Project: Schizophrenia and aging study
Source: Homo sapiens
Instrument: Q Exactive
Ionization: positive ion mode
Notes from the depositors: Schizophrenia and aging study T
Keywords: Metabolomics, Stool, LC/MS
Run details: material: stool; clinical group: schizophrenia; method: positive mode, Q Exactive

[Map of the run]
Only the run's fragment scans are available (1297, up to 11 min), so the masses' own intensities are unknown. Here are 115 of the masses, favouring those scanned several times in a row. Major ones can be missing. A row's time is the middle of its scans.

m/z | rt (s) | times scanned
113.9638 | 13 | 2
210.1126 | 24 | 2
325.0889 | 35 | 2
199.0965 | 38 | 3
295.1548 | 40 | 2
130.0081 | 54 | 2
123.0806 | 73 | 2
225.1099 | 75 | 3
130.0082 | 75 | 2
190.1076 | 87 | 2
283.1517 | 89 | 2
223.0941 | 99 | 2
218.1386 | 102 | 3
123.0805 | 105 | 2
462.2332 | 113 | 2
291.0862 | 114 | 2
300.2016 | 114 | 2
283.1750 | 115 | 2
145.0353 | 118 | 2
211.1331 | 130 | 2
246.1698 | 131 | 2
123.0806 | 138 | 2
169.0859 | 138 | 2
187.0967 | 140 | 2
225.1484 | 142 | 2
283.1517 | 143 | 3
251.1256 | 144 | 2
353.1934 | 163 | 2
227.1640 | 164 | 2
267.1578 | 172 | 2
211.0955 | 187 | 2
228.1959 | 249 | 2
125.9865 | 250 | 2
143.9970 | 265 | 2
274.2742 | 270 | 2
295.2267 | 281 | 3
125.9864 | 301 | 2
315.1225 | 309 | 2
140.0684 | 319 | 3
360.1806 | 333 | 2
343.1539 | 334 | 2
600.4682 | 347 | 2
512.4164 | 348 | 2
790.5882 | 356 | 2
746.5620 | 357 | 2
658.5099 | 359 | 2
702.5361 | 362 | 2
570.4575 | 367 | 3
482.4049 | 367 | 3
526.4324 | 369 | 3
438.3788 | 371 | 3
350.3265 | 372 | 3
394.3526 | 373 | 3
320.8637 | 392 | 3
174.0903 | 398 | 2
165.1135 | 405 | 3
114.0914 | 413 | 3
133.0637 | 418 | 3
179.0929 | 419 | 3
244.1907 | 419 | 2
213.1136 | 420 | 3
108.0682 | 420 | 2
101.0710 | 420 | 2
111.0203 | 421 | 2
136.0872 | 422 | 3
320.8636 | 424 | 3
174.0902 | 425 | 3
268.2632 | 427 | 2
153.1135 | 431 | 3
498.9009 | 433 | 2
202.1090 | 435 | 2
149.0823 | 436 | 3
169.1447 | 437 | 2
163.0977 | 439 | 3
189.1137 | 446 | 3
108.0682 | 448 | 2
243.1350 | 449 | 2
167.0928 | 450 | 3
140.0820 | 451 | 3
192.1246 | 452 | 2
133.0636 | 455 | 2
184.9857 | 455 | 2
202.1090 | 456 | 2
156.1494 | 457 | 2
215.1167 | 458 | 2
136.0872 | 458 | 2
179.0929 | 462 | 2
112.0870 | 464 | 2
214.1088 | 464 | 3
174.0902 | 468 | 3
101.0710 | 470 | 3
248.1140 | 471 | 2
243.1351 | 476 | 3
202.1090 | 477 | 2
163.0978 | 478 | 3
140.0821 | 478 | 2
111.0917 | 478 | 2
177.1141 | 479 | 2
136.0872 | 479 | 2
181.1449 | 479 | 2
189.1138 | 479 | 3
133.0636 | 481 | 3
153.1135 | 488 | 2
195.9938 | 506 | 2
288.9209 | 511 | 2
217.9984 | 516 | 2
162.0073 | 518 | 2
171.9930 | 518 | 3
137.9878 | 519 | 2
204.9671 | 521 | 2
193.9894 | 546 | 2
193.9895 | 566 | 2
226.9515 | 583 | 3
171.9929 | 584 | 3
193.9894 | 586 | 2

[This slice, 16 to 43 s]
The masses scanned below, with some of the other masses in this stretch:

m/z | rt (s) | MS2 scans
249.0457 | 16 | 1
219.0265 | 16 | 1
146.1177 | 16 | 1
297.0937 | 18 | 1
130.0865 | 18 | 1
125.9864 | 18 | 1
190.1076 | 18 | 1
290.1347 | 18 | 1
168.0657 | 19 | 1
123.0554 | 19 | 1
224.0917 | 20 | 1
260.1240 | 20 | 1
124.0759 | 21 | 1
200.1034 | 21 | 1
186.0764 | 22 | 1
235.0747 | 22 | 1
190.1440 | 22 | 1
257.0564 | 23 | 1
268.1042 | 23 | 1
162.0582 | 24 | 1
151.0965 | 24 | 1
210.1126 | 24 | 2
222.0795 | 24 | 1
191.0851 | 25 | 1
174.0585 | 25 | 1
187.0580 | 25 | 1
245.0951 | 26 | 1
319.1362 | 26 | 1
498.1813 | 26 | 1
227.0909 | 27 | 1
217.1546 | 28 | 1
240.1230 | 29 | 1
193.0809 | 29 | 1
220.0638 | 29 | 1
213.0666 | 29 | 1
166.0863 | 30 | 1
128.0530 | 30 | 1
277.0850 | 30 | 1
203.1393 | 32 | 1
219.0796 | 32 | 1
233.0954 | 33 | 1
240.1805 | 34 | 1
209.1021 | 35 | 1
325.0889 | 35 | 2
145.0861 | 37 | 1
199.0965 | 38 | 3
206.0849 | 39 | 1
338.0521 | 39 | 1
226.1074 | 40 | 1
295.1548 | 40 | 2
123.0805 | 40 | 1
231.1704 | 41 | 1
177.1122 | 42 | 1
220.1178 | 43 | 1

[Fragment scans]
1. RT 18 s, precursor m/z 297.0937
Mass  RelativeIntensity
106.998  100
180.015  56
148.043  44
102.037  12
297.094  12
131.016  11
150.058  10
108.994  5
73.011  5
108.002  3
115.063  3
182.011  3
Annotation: Putatively Penicillamine disulfide (C10H20N2O4S2, [M+H]+): O=C(O)C(N)C(C)(C)SSC(C)(C)C(N)C(=O)O. Class: Carboxylic acids and derivatives.
Assigned peaks:
- 297.094 precursor
- 180.015 C5H10NO2S2+ (piece *SSC(C)(C)C(N)C(=O)O)
- 150.058 C5H12NO2S+ (piece *SC(C)(C)C(N)C(=O)O)
- 148.043 C5H10NO2S+ (piece *SC(C)(C)C(N)C(=O)O)
- 131.016 C5H7O2S+
- 106.998 C3H7S2+
- 102.037 C4H8NS+

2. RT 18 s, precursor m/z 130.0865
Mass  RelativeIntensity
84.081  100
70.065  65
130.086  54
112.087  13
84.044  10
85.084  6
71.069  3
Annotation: The ion is C6H12NO2+. Class: Carboxylic acids and derivatives. Possibly formed in the source.
Assigned peaks:
- 130.086 precursor
- 84.081 C5H10N+ (loss of CH2O2)
- 84.044 C4H6NO+ (loss of C2H6O)
- 70.065 C4H8N+ (loss of C2H4O2)

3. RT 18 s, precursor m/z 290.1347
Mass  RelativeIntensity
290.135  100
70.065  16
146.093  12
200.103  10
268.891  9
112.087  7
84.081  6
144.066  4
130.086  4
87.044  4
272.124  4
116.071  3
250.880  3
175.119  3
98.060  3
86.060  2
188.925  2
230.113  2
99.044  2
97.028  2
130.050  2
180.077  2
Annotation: Best ion formula, uncertain: C11H20N3O6+.
Assigned peaks:
- 290.135 precursor
- 272.124 C11H18N3O5+ (loss of H2O)
- 230.113 C9H16N3O4+ (loss of C2H4O2)
- 200.103 C8H14N3O3+ (loss of C3H6O3)
- 180.077 C8H10N3O2+
- 146.093 C5H12N3O2+
- 144.066 C6H10NO3+
- 130.086 C6H12NO2+
- 130.050 C5H8NO3+
- 116.071 C5H10NO2+
- 112.087 C5H10N3+
- 99.044 C5H7O2+
- 98.060 C5H8NO+
- 97.028 C5H5O2+
- 87.044 C4H7O2+
- 86.060 C4H8NO+
- 84.081 C5H10N+
- 70.065 C4H8N+

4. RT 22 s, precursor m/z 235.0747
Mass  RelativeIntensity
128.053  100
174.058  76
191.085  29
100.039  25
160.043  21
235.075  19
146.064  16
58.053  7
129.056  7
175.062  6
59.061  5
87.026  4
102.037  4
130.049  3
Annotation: Likely formula C8H14N2O4S ([M+H]+, ion C8H15N2O4S+). Class: Carboxylic acids and derivatives.
Assigned peaks:
- 235.075 precursor
- 191.085 C7H15N2O2S+ (loss of CO2)
- 174.058 C7H12NO2S+ (loss of CH3NO2)
- 160.043 C6H10NO2S+ (loss of C2H5NO2)
- 146.064 C6H12NOS+ (loss of C2H3NO3)
- 128.053 C6H10NS+
- 100.039 C4H6NO2+
- 87.026 C4H7S+
- 59.061 C2H7N2+
Possible structures for C8H14N2O4S [M+H]+ (probability):
- CC1(C)SC(C(N)C(=O)O)NC1C(=O)O 16%
- other 84%

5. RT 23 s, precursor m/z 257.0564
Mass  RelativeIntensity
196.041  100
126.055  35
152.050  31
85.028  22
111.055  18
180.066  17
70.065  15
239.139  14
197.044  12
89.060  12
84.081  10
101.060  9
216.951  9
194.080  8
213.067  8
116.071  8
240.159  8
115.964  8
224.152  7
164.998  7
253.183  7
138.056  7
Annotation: Appears at about the same time as scan 4, and together they fit one molecule, C8H14N2O4S, as [M+H]+ there and [M+Na]+ here. The ion is then C8H14N2NaO4S+.
Assigned peaks:
- 213.067 C7H14N2NaO2S+ (loss of CO2)
- 196.041 C7H11NNaO2S+ (loss of CH3NO2)
- 164.998 C6H6NaO2S+ (loss of C2H8N2O2)
- 152.050 C6H11NNaS+
- 138.056 C7H8NO2+
- 126.055 C6H8NO2+
- 116.071 C5H10NO2+
- 111.055 C5H7N2O+
- 101.060 C5H9O2+
- 89.060 C4H9O2+
- 85.028 C4H5O2+
- 84.081 C5H10N+
- 70.065 C4H8N+

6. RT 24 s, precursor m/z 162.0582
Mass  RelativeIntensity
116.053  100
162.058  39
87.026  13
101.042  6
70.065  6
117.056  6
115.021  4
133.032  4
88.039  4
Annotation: Likely formula C6H11NO2S ([M+H]+, ion C6H12NO2S+). Class: Carboxylic acids and derivatives.
Assigned peaks:
- 162.058 precursor
- 116.053 C5H10NS+ (loss of CH2O2)
- 115.021 C5H7OS+ (loss of CH5NO)
- 101.042 C5H9S+ (loss of CH3NO2)
- 87.026 C4H7S+ (loss of C2H5NO2)
- 70.065 C4H8N+ (loss of C2H4O2S)
Possible structures for C6H11NO2S [M+H]+ (probability):
- 5,5-Dimethyl-1,3-thiazolane-4-carboxylic acid, CC1(C)SCNC1C(=O)O 41%
- 4,4-dimethyl-1,3-thiazolidine-5-carboxylic acid, CC1(C)NCSC1C(=O)O 4%
- other 55%

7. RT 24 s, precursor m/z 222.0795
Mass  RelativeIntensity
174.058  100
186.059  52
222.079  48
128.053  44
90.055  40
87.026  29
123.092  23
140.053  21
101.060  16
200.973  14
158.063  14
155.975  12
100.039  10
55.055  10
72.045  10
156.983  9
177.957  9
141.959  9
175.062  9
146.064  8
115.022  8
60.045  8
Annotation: Likely formula C8H15NO4S ([M+H]+, ion C8H16NO4S+). Class: Carboxylic acids and derivatives.
Assigned peaks:
- 222.079 precursor
- 186.059 C8H12NO2S+ (loss of 2 H2O)
- 174.058 C7H12NO2S+ (loss of CH4O2)
- 158.063 C7H12NOS+ (loss of CH2O2 + H2O)
- 146.064 C6H12NOS+ (loss of C2H4O3)
- 140.053 C7H10NS+
- 128.053 C6H10NS+ (loss of C2H6O4)
- 115.022 C5H7OS+
- 101.060 C5H9O2+
- 100.039 C4H6NO2+
- 90.055 C3H8NO2+
- 87.026 C4H7S+
- 72.045 C3H6NO+
- 60.045 C2H6NO+
- 55.055 C4H7+
Possible structures for C8H15NO4S [M+H]+ (probability):
- CC1(C)SC(C(O)CO)NC1C(=O)O (in silico) 15%
- CC1(C)SC(CO)(CO)NC1C(=O)O 4%
- other 81%

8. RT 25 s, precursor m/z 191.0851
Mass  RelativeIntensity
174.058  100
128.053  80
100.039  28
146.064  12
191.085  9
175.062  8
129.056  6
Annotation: Best ion formula, uncertain: C7H15N2O2S+. Class: Carboxylic acids and derivatives.
Assigned peaks:
- 191.085 precursor
- 174.058 C7H12NO2S+ (loss of NH3)
- 146.064 C6H12NOS+ (loss of CH3NO)
- 128.053 C6H10NS+ (loss of CH5NO2)
- 100.039 C4H6NO2+ (loss of C3H9NS)
Possible structures for C7H14N2O2S [M+H]+ (probability):
- 2-(3-aminopropyl)-1,3-thiazolidine-4-carboxylic acid, NCCCC1NC(C(=O)O)CS1 9%
- CC1(C)SC(CN)NC1C(=O)O 4%
- other 87%

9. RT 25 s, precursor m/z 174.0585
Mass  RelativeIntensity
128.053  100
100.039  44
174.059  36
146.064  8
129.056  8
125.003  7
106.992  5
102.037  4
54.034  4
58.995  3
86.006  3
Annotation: The ion is C7H12NO2S+. Possibly formed in the source.
Assigned peaks:
- 174.059 precursor
- 146.064 C6H12NOS+ (loss of CO)
- 128.053 C6H10NS+ (loss of CH2O2)
- 102.037 C4H8NS+ (loss of C3H4O2)
- 100.039 C4H6NO2+ (loss of C3H6S)
- 54.034 C3H4N+

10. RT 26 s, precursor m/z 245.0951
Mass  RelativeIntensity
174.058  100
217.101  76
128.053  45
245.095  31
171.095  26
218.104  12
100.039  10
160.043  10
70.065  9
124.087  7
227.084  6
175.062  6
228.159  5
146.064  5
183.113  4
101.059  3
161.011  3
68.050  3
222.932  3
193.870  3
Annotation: Best ion formula, uncertain: C10H17N2O3S+. Class: Carboxylic acids and derivatives.
Assigned peaks:
- 245.095 precursor
- 227.084 C10H15N2O2S+ (loss of H2O)
- 217.101 C9H17N2O2S+ (loss of CO)
- 174.058 C7H12NO2S+ (loss of C3H5NO)
- 171.095 C8H15N2S+ (loss of C2H2O3)
- 160.043 C6H10NO2S+ (loss of C4H7NO)
- 146.064 C6H12NOS+ (loss of C4H5NO2)
- 128.053 C6H10NS+
- 100.039 C4H6NO2+
- 70.065 C4H8N+

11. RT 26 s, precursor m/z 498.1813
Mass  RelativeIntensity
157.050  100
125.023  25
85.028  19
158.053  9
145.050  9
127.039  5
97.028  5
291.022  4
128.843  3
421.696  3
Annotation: Likely formula C19H28O14 ([M+NH4]+, ion C19H32NO14+).
Assigned peaks:
- 157.050 C7H9O4+
- 145.050 C6H9O4+
- 127.039 C6H7O3+
- 125.023 C6H5O3+
- 97.028 C5H5O2+
- 85.028 C4H5O2+
Possible structures for C19H28O14 [M+NH4]+ (probability):
- COc1cc(OC2OC(COC3OC(CO)C(O)C(O)C3O)C(O)C(O)C2O)cc(O)c1O (in silico) 9%
- COc1c(O)cc(OC2OC(COC3OC(CO)C(O)C(O)C3O)C(O)C(O)C2O)cc1O (in silico) 4%
- other 87%

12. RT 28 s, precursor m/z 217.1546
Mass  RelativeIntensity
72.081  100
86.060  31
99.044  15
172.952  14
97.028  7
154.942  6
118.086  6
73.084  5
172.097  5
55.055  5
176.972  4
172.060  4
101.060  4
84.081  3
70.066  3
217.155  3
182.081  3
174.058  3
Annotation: Likely formula C10H20N2O3 ([M+H]+, ion C10H21N2O3+). Class: Carboxylic acids and derivatives.
Assigned peaks:
- 217.155 precursor
- 172.097 C8H14NO3+ (loss of C2H7N)
- 118.086 C5H12NO2+ (loss of C5H9NO)
- 99.044 C5H7O2+
- 97.028 C5H5O2+
- 86.060 C4H8NO+
- 72.081 C4H10N+
- 55.055 C4H7+
Possible structures for C10H20N2O3 [M+H]+ (probability):
- Valylvaline, CC(C)C(N)C(=O)NC(C(=O)O)C(C)C 19%
- other 81%

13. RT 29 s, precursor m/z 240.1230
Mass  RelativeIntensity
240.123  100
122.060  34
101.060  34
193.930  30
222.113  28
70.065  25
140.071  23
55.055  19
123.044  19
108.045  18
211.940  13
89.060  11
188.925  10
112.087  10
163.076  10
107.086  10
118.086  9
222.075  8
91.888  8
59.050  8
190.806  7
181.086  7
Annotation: The ion is C12H18NO4+.
Assigned peaks:
- 240.123 precursor
- 222.113 C12H16NO3+ (loss of H2O)
- 181.086 C10H13O3+ (loss of C2H5NO)
- 163.076 C10H11O2+ (loss of C2H7NO2)
- 140.071 C7H10NO2+
- 123.044 C7H7O2+
- 122.060 C7H8NO+
- 118.086 C5H12NO2+
- 108.045 C6H6NO+
- 107.086 C8H11+
- 101.060 C5H9O2+
- 89.060 C4H9O2+
- 70.065 C4H8N+
- 59.050 C3H7O+
- 55.055 C4H7+

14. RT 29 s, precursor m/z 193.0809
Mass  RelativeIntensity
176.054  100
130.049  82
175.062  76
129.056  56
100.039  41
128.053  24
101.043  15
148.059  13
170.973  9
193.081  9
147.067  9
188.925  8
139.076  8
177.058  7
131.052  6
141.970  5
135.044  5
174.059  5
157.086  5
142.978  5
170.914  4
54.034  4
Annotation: Precursor loses NH3 to 176.054, CH3NO to 148.059. Small ions: 100.039 C4H6NO2+. No confident formula. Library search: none.

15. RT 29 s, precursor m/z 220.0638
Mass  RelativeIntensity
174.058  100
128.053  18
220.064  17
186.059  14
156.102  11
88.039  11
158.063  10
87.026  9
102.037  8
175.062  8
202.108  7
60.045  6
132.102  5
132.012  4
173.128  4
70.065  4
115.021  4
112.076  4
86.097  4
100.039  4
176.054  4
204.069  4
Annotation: Likely formula C8H13NO4S ([M+H]+, ion C8H14NO4S+). Class: Carboxylic acids and derivatives.
Assigned peaks:
- 220.064 precursor
- 174.058 C7H12NO2S+ (loss of CH2O2)
- 158.063 C7H12NOS+ (loss of CH2O3)
- 156.102 C8H14NO2+ (loss of O2S)
- 132.102 C6H14NO2+ (loss of C2O2S)
- 132.012 C4H6NO2S+ (loss of C4H8O2)
- 128.053 C6H10NS+ (loss of C2H4O4)
- 102.037 C4H8NS+
- 88.039 C3H6NO2+
- 87.026 C4H7S+
- 60.045 C2H6NO+
Possible structures for C8H13NO4S [M+H]+ (probability):
- 2,5,5-trimethyl-1,3-thiazolidine-2,4-dicarboxylic acid, CC1(C(=O)O)NC(C(=O)O)C(C)(C)S1 18%
- CC1(C)SCC(C(=O)O)NC1C(=O)O (in silico) 7%
- CC1(C)SC(CC(=O)O)NC1C(=O)O 4%
- other 71%

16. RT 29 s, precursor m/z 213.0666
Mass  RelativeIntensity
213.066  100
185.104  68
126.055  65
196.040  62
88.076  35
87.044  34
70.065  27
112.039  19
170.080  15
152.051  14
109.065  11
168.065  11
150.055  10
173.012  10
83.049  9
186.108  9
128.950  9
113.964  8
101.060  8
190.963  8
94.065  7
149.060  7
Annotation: Best ion formula, uncertain: C7H14N2NaO2S+. Class: Carboxylic acids and derivatives. Another ion of the same compound would help confirm this.
Assigned peaks:
- 213.066 precursor
- 196.040 C7H11NNaO2S+ (loss of NH3)
- 152.051 C6H11NNaS+ (loss of CH3NO2)
- 126.055 C6H8NO2+
- 112.039 C5H6NO2+
- 109.065 C7H9O+
- 101.060 C5H9O2+
- 94.065 C6H8N+
- 88.076 C4H10NO+
- 87.044 C4H7O2+
- 83.049 C5H7O+
- 70.065 C4H8N+

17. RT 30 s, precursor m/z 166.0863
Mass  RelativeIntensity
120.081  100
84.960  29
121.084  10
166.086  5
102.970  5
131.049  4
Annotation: Tentative: Phenylalanine (C9H11NO2, [M+H]+), c1ccccc1CC(N)C(=O)O, or a close isomer. (Carboxylic acids and derivatives).
Assigned peaks:
- 166.086 precursor
- 131.049 C9H7O+ (loss of H2O + NH3)
- 120.081 C8H10N+ (loss of CH2O2)

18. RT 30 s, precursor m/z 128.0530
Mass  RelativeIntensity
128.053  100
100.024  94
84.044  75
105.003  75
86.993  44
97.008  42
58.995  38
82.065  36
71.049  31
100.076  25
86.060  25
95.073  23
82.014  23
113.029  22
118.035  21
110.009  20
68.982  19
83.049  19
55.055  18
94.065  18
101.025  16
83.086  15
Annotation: Best ion formula, uncertain: C6H10NS+. Possibly formed in the source. Some main peaks are unassigned, so the spectrum may be mixed.

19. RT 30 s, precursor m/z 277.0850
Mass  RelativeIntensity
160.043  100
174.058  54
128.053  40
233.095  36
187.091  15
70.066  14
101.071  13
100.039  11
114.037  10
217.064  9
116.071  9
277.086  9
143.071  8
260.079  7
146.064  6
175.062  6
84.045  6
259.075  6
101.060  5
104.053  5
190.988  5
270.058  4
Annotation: Likely formula C10H16N2O5S ([M+H]+, ion C10H17N2O5S+). Class: Carboxylic acids and derivatives.
Assigned peaks:
- 277.086 precursor
- 259.075 C10H15N2O4S+ (loss of H2O)
- 233.095 C9H17N2O3S+ (loss of CO2)
- 217.064 C8H13N2O3S+ (loss of C2H4O2)
- 187.091 C8H15N2OS+ (loss of C2H2O4)
- 174.058 C7H12NO2S+
- 160.043 C6H10NO2S+
- 146.064 C6H12NOS+
- 143.071 C7H11O3+
- 128.053 C6H10NS+
- 116.071 C5H10NO2+
- 114.037 C5H8NS+
- 104.053 C4H10NS+
- 101.071 C4H9N2O+
- 101.060 C5H9O2+
- 100.039 C4H6NO2+
- 84.045 C4H6NO+
- 70.066 C4H8N+

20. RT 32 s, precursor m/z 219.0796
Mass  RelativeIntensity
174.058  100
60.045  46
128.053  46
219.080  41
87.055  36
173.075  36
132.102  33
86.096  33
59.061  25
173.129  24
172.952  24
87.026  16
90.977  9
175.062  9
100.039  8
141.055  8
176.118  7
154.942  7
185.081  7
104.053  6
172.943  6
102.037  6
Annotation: Best ion formula, uncertain: C8H15N2O3S+. Class: Carboxylic acids and derivatives.
Assigned peaks:
- 219.080 precursor
- 174.058 C7H12NO2S+ (loss of CH3NO)
- 173.075 C7H13N2OS+ (loss of CH2O2)
- 141.055 C7H9O3+ (loss of CH6N2S)
- 132.102 C6H14NO2+ (loss of C2HNOS)
- 128.053 C6H10NS+ (loss of C2H5NO3)
- 104.053 C4H10NS+
- 102.037 C4H8NS+
- 100.039 C4H6NO2+
- 87.055 C3H7N2O+
- 87.026 C4H7S+
- 86.096 C5H12N+
- 60.045 C2H6NO+
- 59.061 C2H7N2+

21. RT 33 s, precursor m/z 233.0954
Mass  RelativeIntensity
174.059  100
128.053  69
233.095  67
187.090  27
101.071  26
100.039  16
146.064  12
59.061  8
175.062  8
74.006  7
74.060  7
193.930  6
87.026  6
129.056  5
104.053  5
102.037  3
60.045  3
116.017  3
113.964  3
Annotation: The ion is C9H17N2O3S+. Class: Carboxylic acids and derivatives.
Assigned peaks:
- 233.095 precursor
- 187.090 C8H15N2OS+ (loss of CH2O2)
- 174.059 C7H12NO2S+ (loss of C2H5NO)
- 146.064 C6H12NOS+ (loss of C3H5NO2)
- 128.053 C6H10NS+
- 104.053 C4H10NS+
- 101.071 C4H9N2O+
- 100.039 C4H6NO2+
- 87.026 C4H7S+
- 74.060 C3H8NO+
- 74.006 C2H4NS+
- 59.061 C2H7N2+

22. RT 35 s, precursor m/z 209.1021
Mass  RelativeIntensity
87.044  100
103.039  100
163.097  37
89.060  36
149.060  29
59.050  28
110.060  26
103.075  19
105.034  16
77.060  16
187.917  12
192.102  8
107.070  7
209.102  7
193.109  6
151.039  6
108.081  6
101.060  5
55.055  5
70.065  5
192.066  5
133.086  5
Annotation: The ion is C8H17O6+.
Assigned peaks:
- 209.102 precursor
- 163.097 C7H15O4+ (loss of CH2O2)
- 133.086 C6H13O3+ (loss of C2H4O3)
- 107.070 C4H11O3+
- 105.034 C7H5O+
- 103.075 C5H11O2+
- 103.039 C4H7O3+
- 101.060 C5H9O2+
- 89.060 C4H9O2+
- 87.044 C4H7O2+
- 77.060 C3H9O2+
- 59.050 C3H7O+
- 55.055 C4H7+

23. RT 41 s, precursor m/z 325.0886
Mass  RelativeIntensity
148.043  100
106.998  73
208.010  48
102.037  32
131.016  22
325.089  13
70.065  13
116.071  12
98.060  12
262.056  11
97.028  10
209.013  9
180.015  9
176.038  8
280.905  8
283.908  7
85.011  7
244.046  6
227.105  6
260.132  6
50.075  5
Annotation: Likely formula C11H20N2O5S2 ([M+H]+, ion C11H21N2O5S2+). Class: Carboxylic acids and derivatives.
Assigned peaks:
- 325.089 precursor
- 262.056 C10H16NO3S2+ (loss of CH5NO2)
- 244.046 C10H14NO2S2+
- 208.010 C6H10NO3S2+
- 180.015 C5H10NO2S2+
- 176.038 C6H10NO3S+
- 148.043 C5H10NO2S+
- 131.016 C5H7O2S+
- 116.071 C5H10NO2+
- 102.037 C4H8NS+
- 98.060 C5H8NO+
- 97.028 C5H5O2+
- 85.011 C4H5S+
- 70.065 C4H8N+
Possible structures for C11H20N2O5S2 [M+H]+ (probability):
- CC(C)(SSC(C)(C)C(NC=O)C(=O)O)C(N)C(=O)O (in silico) 20%
- other 80%

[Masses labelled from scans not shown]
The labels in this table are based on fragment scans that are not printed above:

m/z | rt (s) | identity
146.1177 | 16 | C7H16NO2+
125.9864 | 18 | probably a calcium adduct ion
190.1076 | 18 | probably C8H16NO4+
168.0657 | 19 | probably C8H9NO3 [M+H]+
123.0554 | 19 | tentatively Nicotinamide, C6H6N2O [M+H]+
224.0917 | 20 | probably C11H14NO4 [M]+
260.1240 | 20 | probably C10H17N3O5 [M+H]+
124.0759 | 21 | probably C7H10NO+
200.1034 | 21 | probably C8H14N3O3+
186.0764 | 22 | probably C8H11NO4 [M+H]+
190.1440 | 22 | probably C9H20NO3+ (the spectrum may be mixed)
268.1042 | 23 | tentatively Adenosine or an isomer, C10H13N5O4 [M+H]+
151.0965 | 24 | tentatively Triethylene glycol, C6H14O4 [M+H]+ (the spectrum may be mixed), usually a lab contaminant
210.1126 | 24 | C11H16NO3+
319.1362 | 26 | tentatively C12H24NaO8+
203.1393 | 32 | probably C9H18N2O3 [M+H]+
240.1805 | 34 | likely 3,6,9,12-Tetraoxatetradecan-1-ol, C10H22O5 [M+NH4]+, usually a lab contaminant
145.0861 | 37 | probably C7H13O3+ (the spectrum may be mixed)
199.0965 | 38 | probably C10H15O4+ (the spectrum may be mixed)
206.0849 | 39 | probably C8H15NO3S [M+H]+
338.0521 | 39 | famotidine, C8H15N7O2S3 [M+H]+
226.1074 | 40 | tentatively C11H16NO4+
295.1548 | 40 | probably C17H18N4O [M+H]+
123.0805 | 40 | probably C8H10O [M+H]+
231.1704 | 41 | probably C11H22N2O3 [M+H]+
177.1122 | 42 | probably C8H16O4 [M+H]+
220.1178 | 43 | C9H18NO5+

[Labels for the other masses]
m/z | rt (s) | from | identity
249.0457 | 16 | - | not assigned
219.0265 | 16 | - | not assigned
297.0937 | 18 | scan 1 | putatively Penicillamine disulfide, C10H20N2O4S2 [M+H]+
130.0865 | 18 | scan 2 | C6H12NO2+
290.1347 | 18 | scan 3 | tentatively C11H20N3O6+
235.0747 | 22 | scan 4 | probably C8H14N2O4S [M+H]+
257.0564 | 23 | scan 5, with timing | probably [M+Na]+ of the molecule that gives 235.0747 (C8H14N2O4S)
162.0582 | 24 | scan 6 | probably C6H11NO2S [M+H]+
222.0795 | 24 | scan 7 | probably C8H15NO4S [M+H]+
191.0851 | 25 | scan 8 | tentatively C7H15N2O2S+
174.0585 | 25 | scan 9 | probably C7H12NO2S+
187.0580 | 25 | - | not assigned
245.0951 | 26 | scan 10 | tentatively C10H17N2O3S+
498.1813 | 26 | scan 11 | probably C19H28O14 [M+NH4]+
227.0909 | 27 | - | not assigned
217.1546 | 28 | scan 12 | probably C10H20N2O3 [M+H]+
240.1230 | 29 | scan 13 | C12H18NO4+
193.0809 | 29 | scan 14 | not assigned
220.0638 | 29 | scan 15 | probably C8H13NO4S [M+H]+
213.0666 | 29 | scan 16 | tentatively C7H14N2NaO2S+
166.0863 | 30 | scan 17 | tentatively Phenylalanine or an isomer, C9H11NO2 [M+H]+
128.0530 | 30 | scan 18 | tentatively C6H10NS+ (the spectrum may be mixed)
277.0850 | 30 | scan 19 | probably C10H16N2O5S [M+H]+
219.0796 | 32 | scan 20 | tentatively C8H15N2O3S+
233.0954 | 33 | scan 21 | C9H17N2O3S+
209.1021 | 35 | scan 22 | C8H17O6+
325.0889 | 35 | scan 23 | probably C11H20N2O5S2 [M+H]+

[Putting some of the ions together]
- At 22 s, 2 masses probably come from one molecule, C8H14N2O4S: 235.0747 [M+H]+ and 257.0564 [M+Na]+.